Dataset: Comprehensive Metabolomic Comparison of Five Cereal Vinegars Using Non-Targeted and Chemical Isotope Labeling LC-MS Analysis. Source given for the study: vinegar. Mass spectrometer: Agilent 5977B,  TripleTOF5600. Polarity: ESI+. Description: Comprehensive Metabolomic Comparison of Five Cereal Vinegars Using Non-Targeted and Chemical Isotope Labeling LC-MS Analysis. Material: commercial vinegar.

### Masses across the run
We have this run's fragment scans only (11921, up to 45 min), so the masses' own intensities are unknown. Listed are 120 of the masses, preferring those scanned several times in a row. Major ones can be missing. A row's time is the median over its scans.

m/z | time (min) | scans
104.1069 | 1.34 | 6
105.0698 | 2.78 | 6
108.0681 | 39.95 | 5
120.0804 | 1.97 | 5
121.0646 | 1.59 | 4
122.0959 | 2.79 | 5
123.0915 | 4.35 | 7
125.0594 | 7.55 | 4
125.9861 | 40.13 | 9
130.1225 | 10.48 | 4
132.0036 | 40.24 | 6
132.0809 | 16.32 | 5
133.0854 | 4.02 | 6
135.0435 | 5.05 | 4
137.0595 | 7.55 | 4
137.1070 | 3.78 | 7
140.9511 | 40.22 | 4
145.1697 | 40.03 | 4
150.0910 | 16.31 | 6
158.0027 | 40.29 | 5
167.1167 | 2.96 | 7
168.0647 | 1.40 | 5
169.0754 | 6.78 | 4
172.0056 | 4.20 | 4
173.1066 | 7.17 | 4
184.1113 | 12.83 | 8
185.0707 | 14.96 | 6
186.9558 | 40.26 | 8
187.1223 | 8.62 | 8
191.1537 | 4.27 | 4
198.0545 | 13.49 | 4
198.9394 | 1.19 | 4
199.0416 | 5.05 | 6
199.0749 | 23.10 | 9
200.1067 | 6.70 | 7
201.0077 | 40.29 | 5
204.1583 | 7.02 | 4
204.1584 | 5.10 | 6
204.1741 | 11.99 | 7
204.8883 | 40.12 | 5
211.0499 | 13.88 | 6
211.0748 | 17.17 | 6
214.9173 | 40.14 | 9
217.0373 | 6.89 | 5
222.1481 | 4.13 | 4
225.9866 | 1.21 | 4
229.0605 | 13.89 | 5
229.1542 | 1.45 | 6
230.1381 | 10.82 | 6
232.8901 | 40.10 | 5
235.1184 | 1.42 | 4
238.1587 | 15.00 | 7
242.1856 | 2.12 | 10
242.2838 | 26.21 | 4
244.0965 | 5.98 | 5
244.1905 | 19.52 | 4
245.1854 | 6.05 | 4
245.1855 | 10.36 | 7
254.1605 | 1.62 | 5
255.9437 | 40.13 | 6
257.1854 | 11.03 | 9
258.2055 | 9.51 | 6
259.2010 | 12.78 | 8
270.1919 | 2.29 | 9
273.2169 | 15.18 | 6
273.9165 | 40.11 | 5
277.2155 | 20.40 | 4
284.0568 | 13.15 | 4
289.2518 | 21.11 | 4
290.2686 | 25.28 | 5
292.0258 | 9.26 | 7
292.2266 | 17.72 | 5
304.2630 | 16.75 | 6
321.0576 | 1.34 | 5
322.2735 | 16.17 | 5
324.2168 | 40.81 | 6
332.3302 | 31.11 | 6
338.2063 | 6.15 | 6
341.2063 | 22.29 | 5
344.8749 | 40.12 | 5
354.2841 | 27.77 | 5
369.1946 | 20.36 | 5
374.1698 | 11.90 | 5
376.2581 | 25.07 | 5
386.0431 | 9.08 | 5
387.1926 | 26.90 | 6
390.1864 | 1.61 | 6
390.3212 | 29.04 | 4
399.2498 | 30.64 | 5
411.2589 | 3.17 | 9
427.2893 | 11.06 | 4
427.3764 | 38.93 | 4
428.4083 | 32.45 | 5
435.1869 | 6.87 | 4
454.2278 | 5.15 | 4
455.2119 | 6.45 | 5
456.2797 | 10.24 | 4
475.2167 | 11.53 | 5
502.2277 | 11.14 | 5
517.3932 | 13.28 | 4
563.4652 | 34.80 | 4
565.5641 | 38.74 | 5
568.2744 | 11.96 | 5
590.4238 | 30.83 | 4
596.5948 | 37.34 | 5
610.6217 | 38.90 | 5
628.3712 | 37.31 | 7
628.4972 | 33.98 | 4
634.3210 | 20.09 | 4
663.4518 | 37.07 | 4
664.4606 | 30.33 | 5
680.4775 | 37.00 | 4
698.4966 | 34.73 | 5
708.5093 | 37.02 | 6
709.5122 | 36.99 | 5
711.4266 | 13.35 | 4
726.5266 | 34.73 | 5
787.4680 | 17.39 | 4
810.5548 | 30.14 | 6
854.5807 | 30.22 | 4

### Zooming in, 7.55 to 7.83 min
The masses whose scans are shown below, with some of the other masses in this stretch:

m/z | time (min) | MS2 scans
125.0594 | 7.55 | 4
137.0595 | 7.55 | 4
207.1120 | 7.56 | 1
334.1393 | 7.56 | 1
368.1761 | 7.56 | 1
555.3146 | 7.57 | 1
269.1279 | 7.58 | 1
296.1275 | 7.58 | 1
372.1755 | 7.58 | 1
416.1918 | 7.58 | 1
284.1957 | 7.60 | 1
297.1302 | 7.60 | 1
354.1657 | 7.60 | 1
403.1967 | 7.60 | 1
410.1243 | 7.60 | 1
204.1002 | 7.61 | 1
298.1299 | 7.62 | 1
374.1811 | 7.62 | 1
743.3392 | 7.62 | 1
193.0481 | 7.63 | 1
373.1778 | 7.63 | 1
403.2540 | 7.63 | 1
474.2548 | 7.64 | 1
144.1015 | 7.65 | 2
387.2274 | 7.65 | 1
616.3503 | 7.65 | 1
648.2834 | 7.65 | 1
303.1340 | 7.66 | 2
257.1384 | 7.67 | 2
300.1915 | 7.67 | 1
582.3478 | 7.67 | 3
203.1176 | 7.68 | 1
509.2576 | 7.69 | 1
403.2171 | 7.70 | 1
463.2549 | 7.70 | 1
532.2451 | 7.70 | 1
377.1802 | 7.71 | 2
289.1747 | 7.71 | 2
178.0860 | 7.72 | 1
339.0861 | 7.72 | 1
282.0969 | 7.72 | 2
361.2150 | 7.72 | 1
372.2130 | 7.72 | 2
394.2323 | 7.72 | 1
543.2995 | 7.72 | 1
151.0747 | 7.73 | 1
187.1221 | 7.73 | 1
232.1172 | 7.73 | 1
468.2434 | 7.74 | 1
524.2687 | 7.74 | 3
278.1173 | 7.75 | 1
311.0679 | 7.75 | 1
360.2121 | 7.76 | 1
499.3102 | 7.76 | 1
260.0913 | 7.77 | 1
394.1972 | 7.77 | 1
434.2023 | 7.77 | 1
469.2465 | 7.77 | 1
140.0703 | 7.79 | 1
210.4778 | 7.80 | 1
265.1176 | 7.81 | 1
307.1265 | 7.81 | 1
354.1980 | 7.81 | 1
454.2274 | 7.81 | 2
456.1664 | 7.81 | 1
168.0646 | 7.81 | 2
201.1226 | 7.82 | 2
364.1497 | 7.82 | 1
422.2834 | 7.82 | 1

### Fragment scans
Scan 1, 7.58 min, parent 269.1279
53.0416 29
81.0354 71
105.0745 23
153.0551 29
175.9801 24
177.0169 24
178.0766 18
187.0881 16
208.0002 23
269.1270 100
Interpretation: Likely formula C16H16N2O2 ([M+H]+, ion C16H17N2O2+). Some main peaks are unassigned, so the spectrum may be mixed.

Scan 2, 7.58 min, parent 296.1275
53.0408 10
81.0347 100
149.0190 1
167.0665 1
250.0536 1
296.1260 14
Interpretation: Ion formula probably C18H18NO3+.
Peak assignments:
  81.0347: C5H5O+
  296.1260: precursor

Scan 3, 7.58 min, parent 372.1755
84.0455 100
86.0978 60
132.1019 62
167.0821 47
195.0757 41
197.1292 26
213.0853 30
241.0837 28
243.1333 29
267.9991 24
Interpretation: Composition C16H26N3O7+; not identified further.
Peak assignments:
  84.0455: C4H6NO+
  132.1019: C6H14NO2+
  167.0821: C8H11N2O2+
  195.0757: C9H11N2O3+
  197.1292: C10H17N2O2+
  241.0837: C10H13N2O5+
  243.1333: C11H19N2O4+
Possible structures for C16H27N3O8 [M+H-H2O]+ (probability):
  Glu-Glu-Leu, CC(C)CC(NC(=O)C(CCC(=O)O)NC(=O)C(N)CCC(=O)O)C(=O)O: 0.10
  Glu-Glu-Ile, CCC(C)C(NC(=O)C(CCC(=O)O)NC(=O)C(N)CCC(=O)O)C(=O)O: 0.04
  none of these: 0.86

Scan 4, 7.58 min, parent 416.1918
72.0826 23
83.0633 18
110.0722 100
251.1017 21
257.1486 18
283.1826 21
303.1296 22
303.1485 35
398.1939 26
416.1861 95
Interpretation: Unknown.

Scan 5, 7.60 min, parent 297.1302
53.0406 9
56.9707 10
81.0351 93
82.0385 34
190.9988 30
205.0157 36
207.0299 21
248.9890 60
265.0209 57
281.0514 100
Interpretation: Ion formula probably C18H18NO3+. The selected precursor is its M+1 isotope peak.

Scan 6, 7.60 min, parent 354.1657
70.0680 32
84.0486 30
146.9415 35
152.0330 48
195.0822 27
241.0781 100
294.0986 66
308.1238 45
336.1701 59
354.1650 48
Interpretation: Composition C16H24N3O6+; not identified further. This ion alone may not settle the call.

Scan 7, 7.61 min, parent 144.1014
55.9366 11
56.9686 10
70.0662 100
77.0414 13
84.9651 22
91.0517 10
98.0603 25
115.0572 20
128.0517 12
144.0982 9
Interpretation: Composition C7H14NO2+; not identified further.
Peak assignments:
  70.0662: C4H8N+ (loss of C3H6O2)
  98.0603: C5H8NO+ (loss of C2H6O)

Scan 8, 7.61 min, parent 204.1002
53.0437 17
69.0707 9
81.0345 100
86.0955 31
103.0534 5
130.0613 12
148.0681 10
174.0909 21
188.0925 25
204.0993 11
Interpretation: Precursor loses CH2O to 174.0909. Formula candidates: C12H14NO2+ 0.59. Top candidate: [M+H]+ of C12H13NO2. Assuming C12H14NO2+: fragments: 174.0909 C11H12NO+, 103.0534 C8H7+, 81.0345 C5H5O+, 69.0707 C5H9+.

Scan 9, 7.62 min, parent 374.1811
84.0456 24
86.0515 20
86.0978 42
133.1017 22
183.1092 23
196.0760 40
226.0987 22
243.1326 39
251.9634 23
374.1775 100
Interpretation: By mass alone: 133.1017 C10H13+, 84.0456 C4H6NO+. Commonly read as 84.0456 (glutamate or glutamine fragment), though other structures fit.

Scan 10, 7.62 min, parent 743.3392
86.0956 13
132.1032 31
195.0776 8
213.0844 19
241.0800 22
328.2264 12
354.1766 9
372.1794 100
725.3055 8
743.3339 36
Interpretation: By mass alone: 132.1032 C6H14NO2+, 86.0956 C5H12N+.

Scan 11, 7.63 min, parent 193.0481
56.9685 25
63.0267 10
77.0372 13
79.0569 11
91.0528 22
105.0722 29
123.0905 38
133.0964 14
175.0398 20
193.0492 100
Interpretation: Unassigned.

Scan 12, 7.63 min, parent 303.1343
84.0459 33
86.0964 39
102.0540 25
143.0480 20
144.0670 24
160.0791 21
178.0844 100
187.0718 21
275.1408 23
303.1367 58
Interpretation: Precursor loses CO to 275.1408. By mass alone: 102.0540 C4H8NO2+, 86.0964 C5H12N+. Commonly read as 86.0964 (leucine or isoleucine immonium), though other structures fit.

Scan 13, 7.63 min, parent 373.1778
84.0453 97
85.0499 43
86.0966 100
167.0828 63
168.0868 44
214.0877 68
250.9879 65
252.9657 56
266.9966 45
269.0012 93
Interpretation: Ion formula probably C16H26N3O7+. The selected precursor is its M+1 isotope peak.

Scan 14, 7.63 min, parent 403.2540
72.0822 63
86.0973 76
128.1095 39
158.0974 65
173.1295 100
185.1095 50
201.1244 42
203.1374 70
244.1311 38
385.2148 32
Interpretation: Ion formula probably C18H35N4O6+. This ion alone may not settle the call.
Peak assignments:
  86.0973: C5H12N+
  158.0974: C11H12N+
  173.1295: C8H17N2O2+
  201.1244: C9H17N2O3+

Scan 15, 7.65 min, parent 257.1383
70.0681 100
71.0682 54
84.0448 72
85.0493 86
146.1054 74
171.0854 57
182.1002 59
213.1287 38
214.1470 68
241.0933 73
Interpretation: By mass alone: 84.0448 C4H6NO+. Commonly read as 84.0448 (glutamate or glutamine fragment), though other structures fit.

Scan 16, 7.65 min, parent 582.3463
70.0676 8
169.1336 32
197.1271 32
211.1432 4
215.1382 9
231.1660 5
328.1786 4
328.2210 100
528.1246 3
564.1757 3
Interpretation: Likely formula C28H47N5O8 ([M+H]+, ion C28H48N5O8+).
Peak assignments:
  169.1336: C9H17N2O+
  197.1271: C8H15N5O+•
  215.1382: C10H19N2O3+

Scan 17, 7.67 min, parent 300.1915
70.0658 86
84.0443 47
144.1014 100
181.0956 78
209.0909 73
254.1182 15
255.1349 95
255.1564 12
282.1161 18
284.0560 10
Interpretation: Precursor loses C2H7N to 255.1349. By mass alone: 84.0443 C4H6NO+, 70.0658 C4H8N+. Commonly read as 84.0443 (glutamate or glutamine fragment), 70.0658 (proline immonium), though other structures fit. Formula candidates: C12H31NO5P+ 0.32; C14H26N3O4+ 0.10.

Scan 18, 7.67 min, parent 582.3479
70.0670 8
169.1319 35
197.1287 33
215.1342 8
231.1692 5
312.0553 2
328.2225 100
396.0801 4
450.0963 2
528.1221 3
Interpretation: Likely formula C28H47N5O8 ([M+H]+, ion C28H48N5O8+).
Peak assignments:
  197.1287: C10H17N2O2+
  328.2225: C16H30N3O4+

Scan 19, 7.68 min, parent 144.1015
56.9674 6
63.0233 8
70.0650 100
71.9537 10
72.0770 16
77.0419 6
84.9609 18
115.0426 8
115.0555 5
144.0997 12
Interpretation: Composition C7H14NO2+; not identified further.
Peak assignments:
  63.0233: C5H3+
  70.0650: C4H8N+ (loss of C3H6O2)

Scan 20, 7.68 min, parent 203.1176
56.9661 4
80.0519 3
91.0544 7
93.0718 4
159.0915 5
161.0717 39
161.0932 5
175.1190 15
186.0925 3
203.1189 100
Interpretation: Likely formula C12H14N2O ([M+H]+, ion C12H15N2O+).
Peak assignments:
  91.0544: C7H7+
  159.0915: C10H11N2+ (loss of C2H4O)
  161.0717: C9H9N2O+ (loss of C3H6)
  186.0925: C12H12NO+ (loss of NH3)
  203.1189: precursor

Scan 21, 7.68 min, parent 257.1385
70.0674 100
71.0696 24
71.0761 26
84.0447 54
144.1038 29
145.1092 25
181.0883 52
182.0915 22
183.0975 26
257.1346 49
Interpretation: By mass alone: 84.0447 C4H6NO+. Commonly read as 84.0447 (glutamate or glutamine fragment), though other structures fit.

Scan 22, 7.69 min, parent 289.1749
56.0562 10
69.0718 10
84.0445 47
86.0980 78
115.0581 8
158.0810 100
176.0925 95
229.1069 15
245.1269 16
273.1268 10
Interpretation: Likely formula C13H24N2O5 ([M+H]+, ion C13H25N2O5+). Class: Carboxylic acids and derivatives.
Peak assignments:
  84.0445: C4H6NO+
  158.0810: C7H12NO3+
  176.0925: C7H14NO4+
  229.1069: C11H17O5+ (loss of C2H8N2)
Possible structures for C13H24N2O5 [M+H]+ (probability):
  CCOC(=O)C(CCC(=O)O)NC(=O)C(N)C(C)CC (in silico): 0.13
  none of these: 0.87

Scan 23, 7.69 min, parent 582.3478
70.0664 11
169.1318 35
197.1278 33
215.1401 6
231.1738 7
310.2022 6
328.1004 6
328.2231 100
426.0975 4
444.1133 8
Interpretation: Likely formula C28H47N5O8 ([M+H]+, ion C28H48N5O8+).
Peak assignments:
  197.1278: C10H17N2O2+
  215.1401: C10H19N2O3+
  231.1738: C16H23O+
  328.2231: C16H30N3O4+

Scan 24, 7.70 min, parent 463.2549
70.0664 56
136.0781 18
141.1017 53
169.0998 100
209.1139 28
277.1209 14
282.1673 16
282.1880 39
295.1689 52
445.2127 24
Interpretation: Unassigned.

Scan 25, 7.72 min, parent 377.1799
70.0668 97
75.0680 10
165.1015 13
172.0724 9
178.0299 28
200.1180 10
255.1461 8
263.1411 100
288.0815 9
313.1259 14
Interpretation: Likely formula C18H24N4O5 ([M+H]+, ion C18H25N4O5+).
Peak assignments:
  165.1015: C9H13N2O+
  172.0724: C6H10N3O3+
  200.1180: C12H14N3+
  255.1461: C11H19N4O3+
Possible structures for C18H24N4O5 [M+H]+ (probability):
  NCC(=O)NCC(=O)N1CCCC1C(=O)NC(Cc1ccccc1)C(=O)O (in silico): 0.11
  Asn-Pro-Phe, NC(=O)CC(N)C(=O)N1CCCC1C(=O)NC(Cc1ccccc1)C(=O)O: 0.09
  none of these: 0.80

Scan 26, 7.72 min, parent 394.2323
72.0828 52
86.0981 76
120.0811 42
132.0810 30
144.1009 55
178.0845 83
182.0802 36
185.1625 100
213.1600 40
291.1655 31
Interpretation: Likely formula C20H31N3O5 ([M+H]+, ion C20H32N3O5+).
Peak assignments:
  120.0811: C8H10N+
  132.0810: C9H10N+
  144.1009: C7H14NO2+
  182.0802: C9H12NO3+
  213.1600: C11H21N2O2+

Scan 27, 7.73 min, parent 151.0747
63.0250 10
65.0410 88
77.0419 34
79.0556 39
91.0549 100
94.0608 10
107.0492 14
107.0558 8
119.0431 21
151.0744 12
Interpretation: Composition C9H11O2+; not identified further.

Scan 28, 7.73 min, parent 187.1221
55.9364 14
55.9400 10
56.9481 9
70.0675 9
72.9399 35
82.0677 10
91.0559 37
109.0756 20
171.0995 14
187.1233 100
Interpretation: Likely formula C12H14N2 ([M+H]+, ion C12H15N2+).

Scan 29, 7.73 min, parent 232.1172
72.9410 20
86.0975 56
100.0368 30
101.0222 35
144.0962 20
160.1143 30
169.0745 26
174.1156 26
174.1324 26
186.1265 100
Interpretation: Likely formula C10H17NO5 ([M+H]+, ion C10H18NO5+).

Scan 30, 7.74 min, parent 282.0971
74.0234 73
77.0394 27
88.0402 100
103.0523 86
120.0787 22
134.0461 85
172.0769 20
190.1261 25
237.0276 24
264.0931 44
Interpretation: Likely formula C13H15NO6 ([M+H]+, ion C13H16NO6+).

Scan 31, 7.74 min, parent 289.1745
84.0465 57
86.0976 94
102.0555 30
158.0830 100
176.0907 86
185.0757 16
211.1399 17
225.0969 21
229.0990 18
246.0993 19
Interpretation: Likely formula C13H24N2O5 ([M+H]+, ion C13H25N2O5+).
Peak assignments:
  86.0976: C5H12N+
  102.0555: C4H8NO2+
  158.0830: C10H10N2+•
  176.0907: C7H14NO4+
Possible structures for C13H24N2O5 [M+H]+ (probability):
  CCOC(=O)C(CCC(=O)O)NC(=O)C(N)C(C)CC (in silico): 0.13
  none of these: 0.87

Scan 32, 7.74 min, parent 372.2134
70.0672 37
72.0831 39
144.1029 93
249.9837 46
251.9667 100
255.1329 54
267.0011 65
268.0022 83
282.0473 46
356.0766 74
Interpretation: By mass alone: 144.1029 C7H14NO2+.

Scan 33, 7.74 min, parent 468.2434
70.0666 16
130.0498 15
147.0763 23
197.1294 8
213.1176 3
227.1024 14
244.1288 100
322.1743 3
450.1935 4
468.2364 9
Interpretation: Likely formula C21H33N5O7 ([M+H]+, ion C21H34N5O7+). Class: Polypeptides.
Peak assignments:
  130.0498: C5H8NO3+
  147.0763: C5H11N2O3+
  197.1294: C10H17N2O2+
  227.1024: C10H15N2O4+
  244.1288: C10H18N3O4+
Possible structures for C21H33N5O7 [M+H]+ (probability):
  CCC(C)C(NC(=O)C1CCC(=O)N1)C(=O)N1CCCC1C(=O)NC(CCC(N)=O)C(=O)O (in silico): 0.13
  CC(C)CC(NC(=O)C1CCC(=O)N1)C(=O)N1CCCC1C(=O)NC(CCC(N)=O)C(=O)O (in silico): 0.05
  none of these: 0.82

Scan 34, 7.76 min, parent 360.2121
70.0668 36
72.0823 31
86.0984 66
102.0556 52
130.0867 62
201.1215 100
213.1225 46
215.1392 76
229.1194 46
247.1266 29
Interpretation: Ion formula probably C16H30N3O6+. A better scan would help confirm this.

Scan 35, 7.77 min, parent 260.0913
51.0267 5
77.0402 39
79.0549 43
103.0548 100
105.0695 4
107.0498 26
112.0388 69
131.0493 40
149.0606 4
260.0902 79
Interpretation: Ion formula probably C14H14NO4+.
Peak assignments:
  79.0549: C6H7+
  103.0548: C8H7+
  105.0695: C8H9+
  107.0498: C7H7O+
  112.0388: C5H6NO2+
  131.0493: C9H7O+
  260.0902: precursor

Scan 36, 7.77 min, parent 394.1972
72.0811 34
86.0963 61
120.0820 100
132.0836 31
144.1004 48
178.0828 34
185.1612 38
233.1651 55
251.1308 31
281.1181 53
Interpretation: By mass alone: 120.0820 C8H10N+, 86.0963 C5H12N+, 72.0811 C4H10N+. Commonly read as 120.0820 (phenylalanine immonium), 86.0963 (leucine or isoleucine immonium), though other structures fit.

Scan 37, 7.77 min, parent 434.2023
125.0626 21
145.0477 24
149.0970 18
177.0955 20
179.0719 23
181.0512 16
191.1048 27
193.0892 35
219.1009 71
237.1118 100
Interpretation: Composition C19H32NO10+; not identified further.
Peak assignments:
  149.0970: C10H13O+
  179.0719: C13H9N+•
  181.0512: C12H7NO+•
  193.0892: C14H11N+•
  219.1009: C13H15O3+
  237.1118: C13H17O4+

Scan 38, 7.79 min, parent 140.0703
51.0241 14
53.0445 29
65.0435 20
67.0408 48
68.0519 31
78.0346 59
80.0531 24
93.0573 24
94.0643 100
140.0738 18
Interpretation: Likely formula C7H9NO2 ([M+H]+, ion C7H10NO2+).
Peak assignments:
  51.0241: C4H3+ (loss of C3H7NO2)
  78.0346: C5H4N+ (loss of C2H6O2)
  93.0573: C6H7N+•
  94.0643: C6H8N+ (loss of CH2O2)

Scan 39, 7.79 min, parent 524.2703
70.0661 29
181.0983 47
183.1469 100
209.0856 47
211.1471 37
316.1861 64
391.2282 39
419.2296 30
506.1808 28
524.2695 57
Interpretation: By mass alone: 70.0661 C4H8N+. Commonly read as 70.0661 (proline immonium), though other structures fit.

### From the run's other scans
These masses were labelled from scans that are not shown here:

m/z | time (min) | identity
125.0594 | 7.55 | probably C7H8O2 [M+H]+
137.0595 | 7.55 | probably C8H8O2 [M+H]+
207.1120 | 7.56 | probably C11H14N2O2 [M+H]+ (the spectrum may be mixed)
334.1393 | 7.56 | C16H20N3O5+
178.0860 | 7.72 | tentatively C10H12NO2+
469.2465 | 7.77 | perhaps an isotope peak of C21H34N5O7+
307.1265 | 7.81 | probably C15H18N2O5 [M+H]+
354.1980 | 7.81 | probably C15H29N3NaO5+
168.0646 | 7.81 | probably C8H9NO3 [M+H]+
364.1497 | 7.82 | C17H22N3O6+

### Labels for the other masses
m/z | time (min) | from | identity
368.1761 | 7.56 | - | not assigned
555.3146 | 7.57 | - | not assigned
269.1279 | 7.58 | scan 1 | probably C16H16N2O2 [M+H]+ (the spectrum may be mixed)
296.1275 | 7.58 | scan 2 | tentatively C18H18NO3+
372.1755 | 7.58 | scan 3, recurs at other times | C16H26N3O7+ (perhaps background, or a peak's tail)
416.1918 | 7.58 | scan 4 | not assigned
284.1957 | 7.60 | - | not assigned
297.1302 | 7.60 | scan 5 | perhaps an isotope peak of C18H18NO3+
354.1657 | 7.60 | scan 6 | probably C16H24N3O6+
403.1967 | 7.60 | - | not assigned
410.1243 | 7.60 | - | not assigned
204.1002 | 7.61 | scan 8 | not assigned
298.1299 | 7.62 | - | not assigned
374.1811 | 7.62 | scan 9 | not assigned
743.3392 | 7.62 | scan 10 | not assigned
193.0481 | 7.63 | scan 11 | not assigned
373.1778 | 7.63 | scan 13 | perhaps an isotope peak of C16H26N3O7+
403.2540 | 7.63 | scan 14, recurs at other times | tentatively C18H35N4O6+ (perhaps background, or a peak's tail)
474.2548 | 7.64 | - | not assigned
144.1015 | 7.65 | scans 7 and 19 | C7H14NO2+
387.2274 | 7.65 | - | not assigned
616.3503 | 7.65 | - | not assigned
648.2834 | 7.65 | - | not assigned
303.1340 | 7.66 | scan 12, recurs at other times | not assigned (perhaps background, or a peak's tail)
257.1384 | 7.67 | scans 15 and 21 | not assigned
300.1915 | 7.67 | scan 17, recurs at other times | not assigned (perhaps background, or a peak's tail)
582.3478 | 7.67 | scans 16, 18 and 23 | probably C28H47N5O8 [M+H]+
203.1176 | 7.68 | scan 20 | probably C12H14N2O [M+H]+
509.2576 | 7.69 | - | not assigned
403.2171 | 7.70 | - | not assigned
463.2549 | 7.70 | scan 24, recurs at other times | not assigned (perhaps background, or a peak's tail)
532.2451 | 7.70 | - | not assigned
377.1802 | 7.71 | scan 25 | probably C18H24N4O5 [M+H]+
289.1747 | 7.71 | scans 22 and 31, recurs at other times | probably C13H24N2O5 [M+H]+ (perhaps background, or a peak's tail)
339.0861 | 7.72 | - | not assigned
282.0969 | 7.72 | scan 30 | probably C13H15NO6 [M+H]+
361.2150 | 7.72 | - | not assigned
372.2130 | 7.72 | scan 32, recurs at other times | not assigned (perhaps background, or a peak's tail)
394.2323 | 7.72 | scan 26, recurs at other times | probably C20H31N3O5 [M+H]+ (perhaps background, or a peak's tail)
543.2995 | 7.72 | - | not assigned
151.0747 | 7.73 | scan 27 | probably C9H11O2+
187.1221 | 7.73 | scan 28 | probably C12H14N2 [M+H]+
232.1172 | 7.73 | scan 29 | probably C10H17NO5 [M+H]+
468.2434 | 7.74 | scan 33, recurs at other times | probably C21H33N5O7 [M+H]+ (perhaps background, or a peak's tail)
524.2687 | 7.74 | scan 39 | not assigned
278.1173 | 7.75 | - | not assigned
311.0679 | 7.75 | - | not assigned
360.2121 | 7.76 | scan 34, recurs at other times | tentatively C16H30N3O6+ (perhaps background, or a peak's tail)
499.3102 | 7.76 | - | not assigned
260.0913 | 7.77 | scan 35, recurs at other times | tentatively C14H14NO4+ (perhaps background, or a peak's tail)
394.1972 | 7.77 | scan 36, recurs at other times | not assigned (perhaps background, or a peak's tail)
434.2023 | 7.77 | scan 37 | C19H32NO10+
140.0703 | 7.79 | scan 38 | probably C7H9NO2 [M+H]+
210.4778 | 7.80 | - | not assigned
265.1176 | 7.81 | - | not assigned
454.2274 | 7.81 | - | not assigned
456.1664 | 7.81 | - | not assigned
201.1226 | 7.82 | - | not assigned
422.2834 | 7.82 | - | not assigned